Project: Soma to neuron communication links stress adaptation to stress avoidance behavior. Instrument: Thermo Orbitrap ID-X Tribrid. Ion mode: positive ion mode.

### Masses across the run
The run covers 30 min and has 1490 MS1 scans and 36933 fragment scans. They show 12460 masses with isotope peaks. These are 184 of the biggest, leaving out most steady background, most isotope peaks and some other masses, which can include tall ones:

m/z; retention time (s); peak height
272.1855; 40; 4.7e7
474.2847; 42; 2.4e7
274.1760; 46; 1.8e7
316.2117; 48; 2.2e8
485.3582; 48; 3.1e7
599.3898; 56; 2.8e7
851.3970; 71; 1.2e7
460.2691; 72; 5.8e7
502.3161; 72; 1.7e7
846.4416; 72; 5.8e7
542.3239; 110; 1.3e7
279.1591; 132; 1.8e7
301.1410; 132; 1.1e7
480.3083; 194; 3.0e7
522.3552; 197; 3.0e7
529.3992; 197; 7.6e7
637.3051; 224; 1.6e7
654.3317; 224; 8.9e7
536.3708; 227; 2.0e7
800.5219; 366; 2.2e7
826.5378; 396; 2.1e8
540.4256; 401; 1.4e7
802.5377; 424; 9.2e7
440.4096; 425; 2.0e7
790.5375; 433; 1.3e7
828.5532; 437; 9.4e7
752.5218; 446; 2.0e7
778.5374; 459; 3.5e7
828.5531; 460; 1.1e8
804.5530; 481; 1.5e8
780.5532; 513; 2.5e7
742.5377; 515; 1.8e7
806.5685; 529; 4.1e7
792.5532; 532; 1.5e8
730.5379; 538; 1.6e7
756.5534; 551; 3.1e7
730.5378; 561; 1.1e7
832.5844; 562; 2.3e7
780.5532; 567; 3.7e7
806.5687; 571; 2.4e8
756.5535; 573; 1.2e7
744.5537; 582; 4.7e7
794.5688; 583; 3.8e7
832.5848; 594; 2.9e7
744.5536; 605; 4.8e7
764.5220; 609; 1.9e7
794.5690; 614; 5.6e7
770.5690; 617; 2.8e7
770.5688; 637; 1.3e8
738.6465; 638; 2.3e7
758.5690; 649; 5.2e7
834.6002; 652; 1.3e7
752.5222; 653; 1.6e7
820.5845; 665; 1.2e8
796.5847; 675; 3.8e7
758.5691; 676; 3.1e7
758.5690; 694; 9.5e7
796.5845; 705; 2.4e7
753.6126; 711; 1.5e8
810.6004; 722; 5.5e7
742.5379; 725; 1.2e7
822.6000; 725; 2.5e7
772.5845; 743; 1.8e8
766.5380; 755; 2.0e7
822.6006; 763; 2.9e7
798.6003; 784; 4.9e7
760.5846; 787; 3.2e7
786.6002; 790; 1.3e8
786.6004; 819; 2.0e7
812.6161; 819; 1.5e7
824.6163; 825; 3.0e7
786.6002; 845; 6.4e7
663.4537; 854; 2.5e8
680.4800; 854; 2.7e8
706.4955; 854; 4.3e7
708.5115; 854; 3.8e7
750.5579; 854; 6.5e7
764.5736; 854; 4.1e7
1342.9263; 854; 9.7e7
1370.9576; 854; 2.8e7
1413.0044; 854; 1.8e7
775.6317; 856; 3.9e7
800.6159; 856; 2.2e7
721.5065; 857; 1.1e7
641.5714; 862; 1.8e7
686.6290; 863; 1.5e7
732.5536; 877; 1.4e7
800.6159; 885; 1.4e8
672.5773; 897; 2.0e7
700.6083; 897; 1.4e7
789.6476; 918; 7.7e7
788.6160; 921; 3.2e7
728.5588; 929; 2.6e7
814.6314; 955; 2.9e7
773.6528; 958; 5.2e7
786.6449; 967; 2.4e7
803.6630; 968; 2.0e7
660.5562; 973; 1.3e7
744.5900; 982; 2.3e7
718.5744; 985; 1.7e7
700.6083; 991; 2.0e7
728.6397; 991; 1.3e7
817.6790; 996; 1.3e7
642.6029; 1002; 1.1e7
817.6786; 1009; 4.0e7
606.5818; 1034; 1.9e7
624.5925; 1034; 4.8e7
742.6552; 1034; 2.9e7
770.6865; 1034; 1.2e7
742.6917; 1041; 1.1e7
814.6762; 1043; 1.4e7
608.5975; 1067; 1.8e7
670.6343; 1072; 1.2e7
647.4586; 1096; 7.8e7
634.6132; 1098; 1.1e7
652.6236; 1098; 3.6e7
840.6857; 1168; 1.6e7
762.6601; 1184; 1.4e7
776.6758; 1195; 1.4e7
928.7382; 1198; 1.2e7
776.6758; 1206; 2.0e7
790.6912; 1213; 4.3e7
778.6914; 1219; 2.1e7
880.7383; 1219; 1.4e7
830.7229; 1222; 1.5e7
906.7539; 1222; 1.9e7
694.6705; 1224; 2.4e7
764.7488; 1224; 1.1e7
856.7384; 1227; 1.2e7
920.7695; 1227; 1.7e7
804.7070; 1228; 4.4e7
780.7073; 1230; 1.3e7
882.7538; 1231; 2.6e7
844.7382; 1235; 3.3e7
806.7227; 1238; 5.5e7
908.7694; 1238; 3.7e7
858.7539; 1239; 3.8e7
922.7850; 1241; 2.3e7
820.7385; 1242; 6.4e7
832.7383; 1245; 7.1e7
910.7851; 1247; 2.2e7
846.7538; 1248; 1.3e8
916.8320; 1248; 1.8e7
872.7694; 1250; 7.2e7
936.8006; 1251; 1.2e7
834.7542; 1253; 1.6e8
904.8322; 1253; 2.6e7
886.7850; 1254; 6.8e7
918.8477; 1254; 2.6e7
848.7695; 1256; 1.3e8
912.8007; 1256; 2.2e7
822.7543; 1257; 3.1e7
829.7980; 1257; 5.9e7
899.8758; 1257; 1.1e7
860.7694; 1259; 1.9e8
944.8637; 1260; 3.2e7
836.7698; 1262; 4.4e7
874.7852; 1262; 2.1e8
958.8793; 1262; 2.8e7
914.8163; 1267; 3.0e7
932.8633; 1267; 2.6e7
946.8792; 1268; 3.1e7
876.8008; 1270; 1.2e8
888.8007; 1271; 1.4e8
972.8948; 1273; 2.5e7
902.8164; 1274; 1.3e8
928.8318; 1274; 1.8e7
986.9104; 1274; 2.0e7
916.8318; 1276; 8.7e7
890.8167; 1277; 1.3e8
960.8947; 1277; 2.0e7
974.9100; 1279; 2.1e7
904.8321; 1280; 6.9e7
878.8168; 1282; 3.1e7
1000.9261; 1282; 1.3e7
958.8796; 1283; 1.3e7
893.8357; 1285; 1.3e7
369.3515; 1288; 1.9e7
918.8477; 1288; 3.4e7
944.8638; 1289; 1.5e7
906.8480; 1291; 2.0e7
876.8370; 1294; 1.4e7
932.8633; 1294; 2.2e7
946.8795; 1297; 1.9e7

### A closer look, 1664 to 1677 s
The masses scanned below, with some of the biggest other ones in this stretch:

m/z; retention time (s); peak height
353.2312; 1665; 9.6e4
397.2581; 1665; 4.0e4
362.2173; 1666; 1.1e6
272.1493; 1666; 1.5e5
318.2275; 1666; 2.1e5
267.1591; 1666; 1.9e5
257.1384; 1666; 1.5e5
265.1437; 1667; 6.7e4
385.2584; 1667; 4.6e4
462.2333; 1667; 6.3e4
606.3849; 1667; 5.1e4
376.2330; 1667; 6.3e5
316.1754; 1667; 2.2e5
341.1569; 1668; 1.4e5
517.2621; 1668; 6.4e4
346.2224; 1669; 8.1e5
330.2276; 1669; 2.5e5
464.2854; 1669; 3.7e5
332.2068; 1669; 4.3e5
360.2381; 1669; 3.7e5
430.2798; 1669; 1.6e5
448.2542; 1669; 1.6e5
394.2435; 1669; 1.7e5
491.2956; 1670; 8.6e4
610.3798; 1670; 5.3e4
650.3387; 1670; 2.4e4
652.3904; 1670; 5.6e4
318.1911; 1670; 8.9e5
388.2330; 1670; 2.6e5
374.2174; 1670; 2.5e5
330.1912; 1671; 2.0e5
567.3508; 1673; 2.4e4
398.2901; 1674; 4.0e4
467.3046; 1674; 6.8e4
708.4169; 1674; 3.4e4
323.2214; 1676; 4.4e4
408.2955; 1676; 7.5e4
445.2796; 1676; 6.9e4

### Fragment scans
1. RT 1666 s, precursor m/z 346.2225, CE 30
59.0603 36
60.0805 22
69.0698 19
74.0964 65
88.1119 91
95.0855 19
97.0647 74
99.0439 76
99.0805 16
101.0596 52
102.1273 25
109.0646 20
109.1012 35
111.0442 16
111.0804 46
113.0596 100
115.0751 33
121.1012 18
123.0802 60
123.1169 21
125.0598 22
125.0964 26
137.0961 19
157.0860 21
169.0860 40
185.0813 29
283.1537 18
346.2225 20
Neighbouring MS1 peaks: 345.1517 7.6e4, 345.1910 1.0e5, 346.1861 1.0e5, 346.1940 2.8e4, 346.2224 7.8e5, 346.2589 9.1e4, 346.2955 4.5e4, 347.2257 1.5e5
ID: Tentative composition C17H32NO6+. A better scan would help confirm this. (p = 0.89).
Assigned peaks: m/z 346.2225 precursor; m/z 283.1537 C15H23O5+; m/z 185.0813 C9H13O4+; m/z 169.0860 C9H13O3+; m/z 157.0860 C8H13O3+; m/z 137.0961 C9H13O+; m/z 125.0964 C8H13O+; m/z 125.0598 C7H9O2+; m/z 123.1169 C9H15+; m/z 123.0802 C8H11O+; m/z 121.1012 C9H13+; m/z 115.0751 C6H11O2+; m/z 113.0596 C6H9O2+; m/z 111.0804 C7H11O+; m/z 111.0442 C6H7O2+; m/z 109.1012 C8H13+; m/z 109.0646 C7H9O+; m/z 102.1273 C6H16N+; m/z 101.0596 C5H9O2+; m/z 99.0805 C6H11O+; m/z 99.0439 C5H7O2+; m/z 97.0647 C6H9O+; m/z 95.0855 C7H11+; m/z 88.1119 C5H14N+; m/z 74.0964 C4H12N+; m/z 69.0698 C5H9+; m/z 60.0805 C3H10N+

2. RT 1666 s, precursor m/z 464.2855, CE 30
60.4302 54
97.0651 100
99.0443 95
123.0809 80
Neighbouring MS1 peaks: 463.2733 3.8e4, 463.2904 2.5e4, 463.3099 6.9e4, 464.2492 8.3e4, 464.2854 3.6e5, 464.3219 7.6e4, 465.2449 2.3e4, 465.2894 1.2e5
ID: C22H42NO9+; most likely C22H38O9 as [M+NH4]+. No structure assigned. A better scan would help confirm this. (p = 0.70).
Assigned peaks: m/z 123.0809 C8H11O+; m/z 99.0443 C5H7O2+; m/z 97.0651 C6H9O+

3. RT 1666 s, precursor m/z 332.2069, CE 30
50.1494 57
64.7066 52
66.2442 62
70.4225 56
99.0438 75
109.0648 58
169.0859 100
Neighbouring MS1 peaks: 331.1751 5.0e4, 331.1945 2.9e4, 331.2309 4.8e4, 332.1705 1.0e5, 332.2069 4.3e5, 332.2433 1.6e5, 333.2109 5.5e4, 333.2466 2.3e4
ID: Tentative composition C16H30NO6+. A better scan would help confirm this. (p = 0.83).
Assigned peaks: m/z 169.0859 C9H13O3+; m/z 109.0648 C7H9O+; m/z 99.0438 C5H7O2+

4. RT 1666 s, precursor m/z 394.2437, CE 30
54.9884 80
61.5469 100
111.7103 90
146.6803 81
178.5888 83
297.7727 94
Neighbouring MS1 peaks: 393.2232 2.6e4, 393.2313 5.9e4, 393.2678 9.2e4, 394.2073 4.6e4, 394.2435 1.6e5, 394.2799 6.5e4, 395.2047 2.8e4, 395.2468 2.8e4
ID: Tentative composition C18H36NO8+. This ion alone may not settle the call. Much of the strong signal is not assigned to this ion.

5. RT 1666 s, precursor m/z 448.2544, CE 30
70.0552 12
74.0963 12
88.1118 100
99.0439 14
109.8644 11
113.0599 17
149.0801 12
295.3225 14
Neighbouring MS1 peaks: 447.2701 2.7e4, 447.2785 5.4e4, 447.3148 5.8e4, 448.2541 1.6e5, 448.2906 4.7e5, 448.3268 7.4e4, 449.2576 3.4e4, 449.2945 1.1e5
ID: By mass alone: 113.0599 C6H9O2+, 99.0439 C5H7O2+, 88.1118 C5H14N+, 74.0963 C4H12N+. The spectrum may be mixed.

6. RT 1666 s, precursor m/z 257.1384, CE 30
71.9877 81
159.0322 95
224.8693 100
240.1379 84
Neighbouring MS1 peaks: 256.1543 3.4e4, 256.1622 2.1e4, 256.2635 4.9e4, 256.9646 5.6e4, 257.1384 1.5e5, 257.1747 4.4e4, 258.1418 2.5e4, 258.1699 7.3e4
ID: Tentative composition C13H21O5+. This ion alone may not settle the call. Much of the strong signal is not assigned to this ion.

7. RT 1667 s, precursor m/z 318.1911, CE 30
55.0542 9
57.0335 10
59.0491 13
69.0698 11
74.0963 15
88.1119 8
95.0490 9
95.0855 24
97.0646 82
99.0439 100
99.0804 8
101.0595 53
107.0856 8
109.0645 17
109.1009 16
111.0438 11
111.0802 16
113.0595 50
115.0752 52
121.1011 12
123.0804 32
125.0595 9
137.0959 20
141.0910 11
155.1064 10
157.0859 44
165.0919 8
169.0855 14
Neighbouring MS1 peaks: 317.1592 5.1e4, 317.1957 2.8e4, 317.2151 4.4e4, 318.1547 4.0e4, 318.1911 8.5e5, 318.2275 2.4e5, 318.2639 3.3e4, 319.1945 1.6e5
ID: Ion formula C15H28NO6+; adduct and structure open. (p = 0.94).
Assigned peaks: m/z 169.0855 C9H13O3+; m/z 157.0859 C8H13O3+; m/z 155.1064 C9H15O2+; m/z 141.0910 C8H13O2+; m/z 137.0959 C9H13O+; m/z 125.0595 C7H9O2+; m/z 123.0804 C8H11O+; m/z 121.1011 C9H13+; m/z 115.0752 C6H11O2+; m/z 113.0595 C6H9O2+; m/z 111.0802 C7H11O+; m/z 111.0438 C6H7O2+; m/z 109.1009 C8H13+; m/z 109.0645 C7H9O+; m/z 107.0856 C8H11+; m/z 101.0595 C5H9O2+; m/z 99.0804 C6H11O+; m/z 99.0439 C5H7O2+; m/z 97.0646 C6H9O+; m/z 95.0855 C7H11+; m/z 95.0490 C6H7O+; m/z 69.0698 C5H9+; m/z 59.0491 C3H7O+; m/z 57.0335 C3H5O+; m/z 55.0542 C4H7+

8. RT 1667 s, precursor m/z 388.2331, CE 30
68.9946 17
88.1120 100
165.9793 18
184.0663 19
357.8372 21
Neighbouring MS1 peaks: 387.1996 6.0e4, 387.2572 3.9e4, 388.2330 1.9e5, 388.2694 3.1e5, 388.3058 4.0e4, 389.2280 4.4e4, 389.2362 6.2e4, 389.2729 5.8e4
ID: Tentative composition C19H34NO7+. A better scan would help confirm this. (p = 0.88) The spectrum may be mixed.
Assigned peaks: m/z 88.1120 C5H14N+

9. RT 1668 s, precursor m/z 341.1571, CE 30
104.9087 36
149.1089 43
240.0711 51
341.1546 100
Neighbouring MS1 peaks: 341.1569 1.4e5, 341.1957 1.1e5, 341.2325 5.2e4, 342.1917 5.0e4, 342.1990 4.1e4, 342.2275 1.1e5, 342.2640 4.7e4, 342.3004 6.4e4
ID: Ion formula C15H26NaO7+; adduct and structure open. This ion alone may not settle the call. Much of the strong signal is not assigned to this ion. The spectrum may be mixed.

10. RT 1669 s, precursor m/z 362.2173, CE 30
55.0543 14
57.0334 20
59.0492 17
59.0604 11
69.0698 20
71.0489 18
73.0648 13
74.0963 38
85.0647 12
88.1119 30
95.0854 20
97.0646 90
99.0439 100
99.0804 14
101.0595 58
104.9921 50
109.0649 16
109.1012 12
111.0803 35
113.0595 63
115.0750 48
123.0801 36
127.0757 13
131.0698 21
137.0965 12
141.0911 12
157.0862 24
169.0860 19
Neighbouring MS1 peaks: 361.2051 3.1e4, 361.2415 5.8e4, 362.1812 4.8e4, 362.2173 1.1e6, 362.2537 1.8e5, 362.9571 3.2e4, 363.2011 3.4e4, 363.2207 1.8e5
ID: Ion formula C17H32NO7+; adduct and structure open. (p = 0.98).
Assigned peaks: m/z 169.0860 C9H13O3+; m/z 157.0862 C8H13O3+; m/z 141.0911 C8H13O2+; m/z 137.0965 C9H13O+; m/z 131.0698 C6H11O3+; m/z 127.0757 C7H11O2+; m/z 123.0801 C8H11O+; m/z 115.0750 C6H11O2+; m/z 113.0595 C6H9O2+; m/z 111.0803 C7H11O+; m/z 109.1012 C8H13+; m/z 109.0649 C7H9O+; m/z 101.0595 C5H9O2+; m/z 99.0804 C6H11O+; m/z 99.0439 C5H7O2+; m/z 97.0646 C6H9O+; m/z 95.0854 C7H11+; m/z 85.0647 C5H9O+; m/z 73.0648 C4H9O+; m/z 71.0489 C4H7O+; m/z 69.0698 C5H9+; m/z 59.0492 C3H7O+; m/z 57.0334 C3H5O+; m/z 55.0543 C4H7+

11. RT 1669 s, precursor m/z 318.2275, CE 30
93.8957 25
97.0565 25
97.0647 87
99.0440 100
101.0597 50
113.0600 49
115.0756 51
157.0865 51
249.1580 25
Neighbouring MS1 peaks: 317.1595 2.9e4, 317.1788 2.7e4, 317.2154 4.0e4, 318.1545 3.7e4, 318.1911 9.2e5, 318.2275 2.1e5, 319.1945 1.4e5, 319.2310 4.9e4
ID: Tentative composition C16H32NO5+. (p = 0.83) The spectrum may be mixed.
Assigned peaks: m/z 157.0865 C8H13O3+; m/z 115.0756 C6H11O2+; m/z 113.0600 C6H9O2+; m/z 101.0597 C5H9O2+; m/z 99.0440 C5H7O2+; m/z 97.0647 C6H9O+

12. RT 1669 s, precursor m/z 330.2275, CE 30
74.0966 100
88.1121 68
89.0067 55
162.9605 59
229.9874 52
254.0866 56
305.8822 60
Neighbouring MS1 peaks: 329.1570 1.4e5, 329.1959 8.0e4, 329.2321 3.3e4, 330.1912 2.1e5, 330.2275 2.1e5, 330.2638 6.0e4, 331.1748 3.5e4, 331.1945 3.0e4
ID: Ion formula C17H32NO5+; adduct and structure open. Much of the strong signal is not assigned to this ion. The spectrum may be mixed.

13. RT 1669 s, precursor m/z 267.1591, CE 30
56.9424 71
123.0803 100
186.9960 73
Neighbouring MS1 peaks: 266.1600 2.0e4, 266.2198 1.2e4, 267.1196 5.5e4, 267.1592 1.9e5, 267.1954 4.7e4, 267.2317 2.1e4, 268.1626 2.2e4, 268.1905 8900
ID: Tentative composition C15H23O4+.

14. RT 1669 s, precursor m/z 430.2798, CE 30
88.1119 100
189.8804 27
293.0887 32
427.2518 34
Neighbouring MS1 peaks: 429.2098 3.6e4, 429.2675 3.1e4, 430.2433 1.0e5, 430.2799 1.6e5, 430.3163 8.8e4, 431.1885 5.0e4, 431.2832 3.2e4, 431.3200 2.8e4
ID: Tentative composition C22H40NO7+. This ion alone may not settle the call. (p = 0.79) The spectrum may be mixed.
Assigned peaks: m/z 88.1119 C5H14N+

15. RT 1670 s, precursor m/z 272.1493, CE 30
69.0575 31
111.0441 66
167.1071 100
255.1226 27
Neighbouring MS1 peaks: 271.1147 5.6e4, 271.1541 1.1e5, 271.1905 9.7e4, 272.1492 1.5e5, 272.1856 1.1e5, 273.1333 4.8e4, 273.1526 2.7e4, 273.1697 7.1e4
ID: Ion formula C13H22NO5+; adduct and structure open. (p = 0.91).
Assigned peaks: m/z 255.1226 C13H19O5+ loss of NH3; m/z 167.1071 C10H15O2+; m/z 111.0441 C6H7O2+

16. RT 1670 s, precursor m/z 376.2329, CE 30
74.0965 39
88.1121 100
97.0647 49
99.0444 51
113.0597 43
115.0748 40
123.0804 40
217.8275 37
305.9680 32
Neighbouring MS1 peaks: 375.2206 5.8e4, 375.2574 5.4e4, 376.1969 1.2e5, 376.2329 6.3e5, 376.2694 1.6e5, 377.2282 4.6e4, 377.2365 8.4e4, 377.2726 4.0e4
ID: Tentative composition C18H34NO7+. (p = 0.67).
Assigned peaks: m/z 123.0804 C8H11O+; m/z 115.0748 C6H11O2+; m/z 113.0597 C6H9O2+; m/z 99.0444 C5H7O2+; m/z 97.0647 C6H9O+; m/z 88.1121 C5H14N+; m/z 74.0965 C4H12N+

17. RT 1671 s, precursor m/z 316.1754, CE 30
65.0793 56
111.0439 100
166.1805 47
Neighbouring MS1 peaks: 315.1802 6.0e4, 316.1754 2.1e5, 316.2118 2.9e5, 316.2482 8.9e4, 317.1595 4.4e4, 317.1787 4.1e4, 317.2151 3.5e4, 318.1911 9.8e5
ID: Tentative composition C15H26NO6+. A better scan would help confirm this. The spectrum may be mixed.

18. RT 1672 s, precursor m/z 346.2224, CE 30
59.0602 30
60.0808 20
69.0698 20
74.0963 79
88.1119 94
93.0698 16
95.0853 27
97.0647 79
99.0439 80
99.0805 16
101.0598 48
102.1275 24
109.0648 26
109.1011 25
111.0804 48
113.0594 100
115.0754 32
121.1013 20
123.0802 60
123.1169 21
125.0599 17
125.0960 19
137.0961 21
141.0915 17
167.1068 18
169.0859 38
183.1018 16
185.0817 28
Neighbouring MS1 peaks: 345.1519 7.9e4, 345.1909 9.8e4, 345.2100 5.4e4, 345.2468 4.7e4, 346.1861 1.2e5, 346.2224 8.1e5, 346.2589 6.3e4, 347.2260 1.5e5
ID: Tentative composition C17H32NO6+. A better scan would help confirm this. (p = 0.89).
Assigned peaks: m/z 183.1018 C10H15O3+; m/z 169.0859 C9H13O3+; m/z 167.1068 C10H15O2+; m/z 141.0915 C8H13O2+; m/z 137.0961 C9H13O+; m/z 125.0960 C8H13O+; m/z 125.0599 C7H9O2+; m/z 123.1169 C9H15+; m/z 123.0802 C8H11O+; m/z 121.1013 C9H13+; m/z 115.0754 C6H11O2+; m/z 113.0594 C6H9O2+; m/z 111.0804 C7H11O+; m/z 109.1011 C8H13+; m/z 109.0648 C7H9O+; m/z 102.1275 C6H16N+; m/z 101.0598 C5H9O2+; m/z 99.0805 C6H11O+; m/z 99.0439 C5H7O2+; m/z 97.0647 C6H9O+; m/z 95.0853 C7H11+; m/z 93.0698 C7H9+; m/z 88.1119 C5H14N+; m/z 74.0963 C4H12N+; m/z 69.0698 C5H9+; m/z 60.0808 C3H10N+

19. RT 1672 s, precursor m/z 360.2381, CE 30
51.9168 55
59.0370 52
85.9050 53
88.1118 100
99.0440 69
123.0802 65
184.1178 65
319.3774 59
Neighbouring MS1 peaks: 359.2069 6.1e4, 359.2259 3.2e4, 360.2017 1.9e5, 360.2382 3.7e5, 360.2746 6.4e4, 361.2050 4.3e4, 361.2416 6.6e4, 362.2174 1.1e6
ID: Ion formula C18H34NO6+; adduct and structure open. A better scan would help confirm this. (p = 0.90).
Assigned peaks: m/z 123.0802 C8H11O+; m/z 99.0440 C5H7O2+; m/z 88.1118 C5H14N+

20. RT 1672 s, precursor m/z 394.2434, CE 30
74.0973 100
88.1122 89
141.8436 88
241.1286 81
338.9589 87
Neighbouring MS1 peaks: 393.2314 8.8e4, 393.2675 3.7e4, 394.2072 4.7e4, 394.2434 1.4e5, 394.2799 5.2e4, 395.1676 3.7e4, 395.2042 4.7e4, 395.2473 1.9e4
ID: Tentative composition C18H36NO8+. A better scan would help confirm this. (p = 0.83).
Assigned peaks: m/z 241.1286 C9H21O7+; m/z 88.1122 C5H14N+; m/z 74.0973 C4H12N+

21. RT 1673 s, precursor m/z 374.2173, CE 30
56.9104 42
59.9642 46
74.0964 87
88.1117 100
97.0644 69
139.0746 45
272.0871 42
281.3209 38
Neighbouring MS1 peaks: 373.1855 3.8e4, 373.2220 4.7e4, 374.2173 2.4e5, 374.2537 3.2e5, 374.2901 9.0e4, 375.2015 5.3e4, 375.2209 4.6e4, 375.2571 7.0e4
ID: Tentative composition C18H32NO7+. A better scan would help confirm this. (p = 0.87) The spectrum may be mixed.
Assigned peaks: m/z 139.0746 C8H11O2+; m/z 97.0644 C6H9O+; m/z 88.1117 C5H14N+; m/z 74.0964 C4H12N+

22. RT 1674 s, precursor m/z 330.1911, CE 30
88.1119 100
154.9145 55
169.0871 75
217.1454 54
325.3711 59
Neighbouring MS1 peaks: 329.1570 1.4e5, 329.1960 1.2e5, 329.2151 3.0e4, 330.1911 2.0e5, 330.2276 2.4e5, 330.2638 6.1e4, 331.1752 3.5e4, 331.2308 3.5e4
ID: Ion formula C16H28NO6+; adduct and structure open. A better scan would help confirm this. The spectrum may be mixed.

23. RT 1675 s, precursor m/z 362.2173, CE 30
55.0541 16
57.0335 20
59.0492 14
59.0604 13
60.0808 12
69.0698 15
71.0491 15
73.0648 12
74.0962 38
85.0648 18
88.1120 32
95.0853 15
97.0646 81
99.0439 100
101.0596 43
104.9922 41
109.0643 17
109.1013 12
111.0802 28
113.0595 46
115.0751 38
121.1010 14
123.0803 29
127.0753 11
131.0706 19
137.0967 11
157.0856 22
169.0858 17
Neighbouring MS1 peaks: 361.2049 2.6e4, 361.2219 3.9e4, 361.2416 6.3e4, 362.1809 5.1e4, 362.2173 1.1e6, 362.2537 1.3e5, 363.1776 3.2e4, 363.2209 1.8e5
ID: Tentative composition C17H32NO7+. (p = 0.54).
Assigned peaks: m/z 169.0858 C9H13O3+; m/z 157.0856 C8H13O3+; m/z 137.0967 C9H13O+; m/z 131.0706 C6H11O3+; m/z 127.0753 C7H11O2+; m/z 123.0803 C8H11O+; m/z 121.1010 C9H13+; m/z 115.0751 C6H11O2+; m/z 113.0595 C6H9O2+; m/z 111.0802 C7H11O+; m/z 109.1013 C8H13+; m/z 109.0643 C7H9O+; m/z 101.0596 C5H9O2+; m/z 99.0439 C5H7O2+; m/z 97.0646 C6H9O+; m/z 95.0853 C7H11+; m/z 88.1120 C5H14N+; m/z 85.0648 C5H9O+; m/z 74.0962 C4H12N+; m/z 73.0648 C4H9O+; m/z 71.0491 C4H7O+; m/z 69.0698 C5H9+; m/z 60.0808 C3H10N+; m/z 59.0492 C3H7O+; m/z 57.0335 C3H5O+; m/z 55.0541 C4H7+
Ranked candidates for C17H28O7 [M+NH4]+: Monic acid A, CC(=CC(=O)O)CC1OCC(CC2OC2C(C)C(C)O)C(O)C1O 0.15; something else 0.85

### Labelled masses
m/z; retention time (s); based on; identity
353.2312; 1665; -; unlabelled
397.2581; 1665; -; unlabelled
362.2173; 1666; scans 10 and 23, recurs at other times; C17H32NO7+ (perhaps background, or a peak's tail)
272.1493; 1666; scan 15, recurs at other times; C13H22NO5+ (perhaps background, or a peak's tail)
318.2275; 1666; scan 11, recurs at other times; tentatively C16H32NO5+ (the spectrum may be mixed) (perhaps background, or a peak's tail)
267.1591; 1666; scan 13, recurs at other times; tentatively C15H23O4+ (perhaps background, or a peak's tail)
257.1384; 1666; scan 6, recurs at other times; tentatively C13H21O5+ (the spectrum may be mixed) (perhaps background, or a peak's tail)
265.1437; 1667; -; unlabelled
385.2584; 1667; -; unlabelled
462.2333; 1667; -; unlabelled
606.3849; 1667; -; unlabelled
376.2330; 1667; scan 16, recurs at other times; tentatively C18H34NO7+ (perhaps background, or a peak's tail)
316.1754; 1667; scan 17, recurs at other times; tentatively C15H26NO6+ (the spectrum may be mixed) (perhaps background, or a peak's tail)
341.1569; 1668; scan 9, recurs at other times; probably C15H26NaO7+ (the spectrum may be mixed) (perhaps background, or a peak's tail)
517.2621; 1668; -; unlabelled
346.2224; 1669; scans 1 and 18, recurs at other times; tentatively C17H32NO6+ (perhaps background, or a peak's tail)
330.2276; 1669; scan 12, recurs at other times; probably C17H32NO5+ (the spectrum may be mixed) (perhaps background, or a peak's tail)
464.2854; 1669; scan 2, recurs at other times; probably C22H38O9 [M+NH4]+ (perhaps background, or a peak's tail)
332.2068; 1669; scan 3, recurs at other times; tentatively C16H30NO6+ (perhaps background, or a peak's tail)
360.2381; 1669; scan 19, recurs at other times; probably C18H34NO6+ (perhaps background, or a peak's tail)
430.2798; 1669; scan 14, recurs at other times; tentatively C22H40NO7+ (the spectrum may be mixed) (perhaps background, or a peak's tail)
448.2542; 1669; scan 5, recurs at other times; unlabelled (perhaps background, or a peak's tail)
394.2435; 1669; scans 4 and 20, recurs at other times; tentatively C18H36NO8+ (the spectrum may be mixed) (perhaps background, or a peak's tail)
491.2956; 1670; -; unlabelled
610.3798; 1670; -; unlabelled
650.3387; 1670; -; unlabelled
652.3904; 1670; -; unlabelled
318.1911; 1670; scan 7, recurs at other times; C15H28NO6+ (perhaps background, or a peak's tail)
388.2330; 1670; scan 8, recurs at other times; tentatively C19H34NO7+ (the spectrum may be mixed) (perhaps background, or a peak's tail)
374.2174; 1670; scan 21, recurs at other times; tentatively C18H32NO7+ (the spectrum may be mixed) (perhaps background, or a peak's tail)
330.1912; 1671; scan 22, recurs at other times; probably C16H28NO6+ (the spectrum may be mixed) (perhaps background, or a peak's tail)
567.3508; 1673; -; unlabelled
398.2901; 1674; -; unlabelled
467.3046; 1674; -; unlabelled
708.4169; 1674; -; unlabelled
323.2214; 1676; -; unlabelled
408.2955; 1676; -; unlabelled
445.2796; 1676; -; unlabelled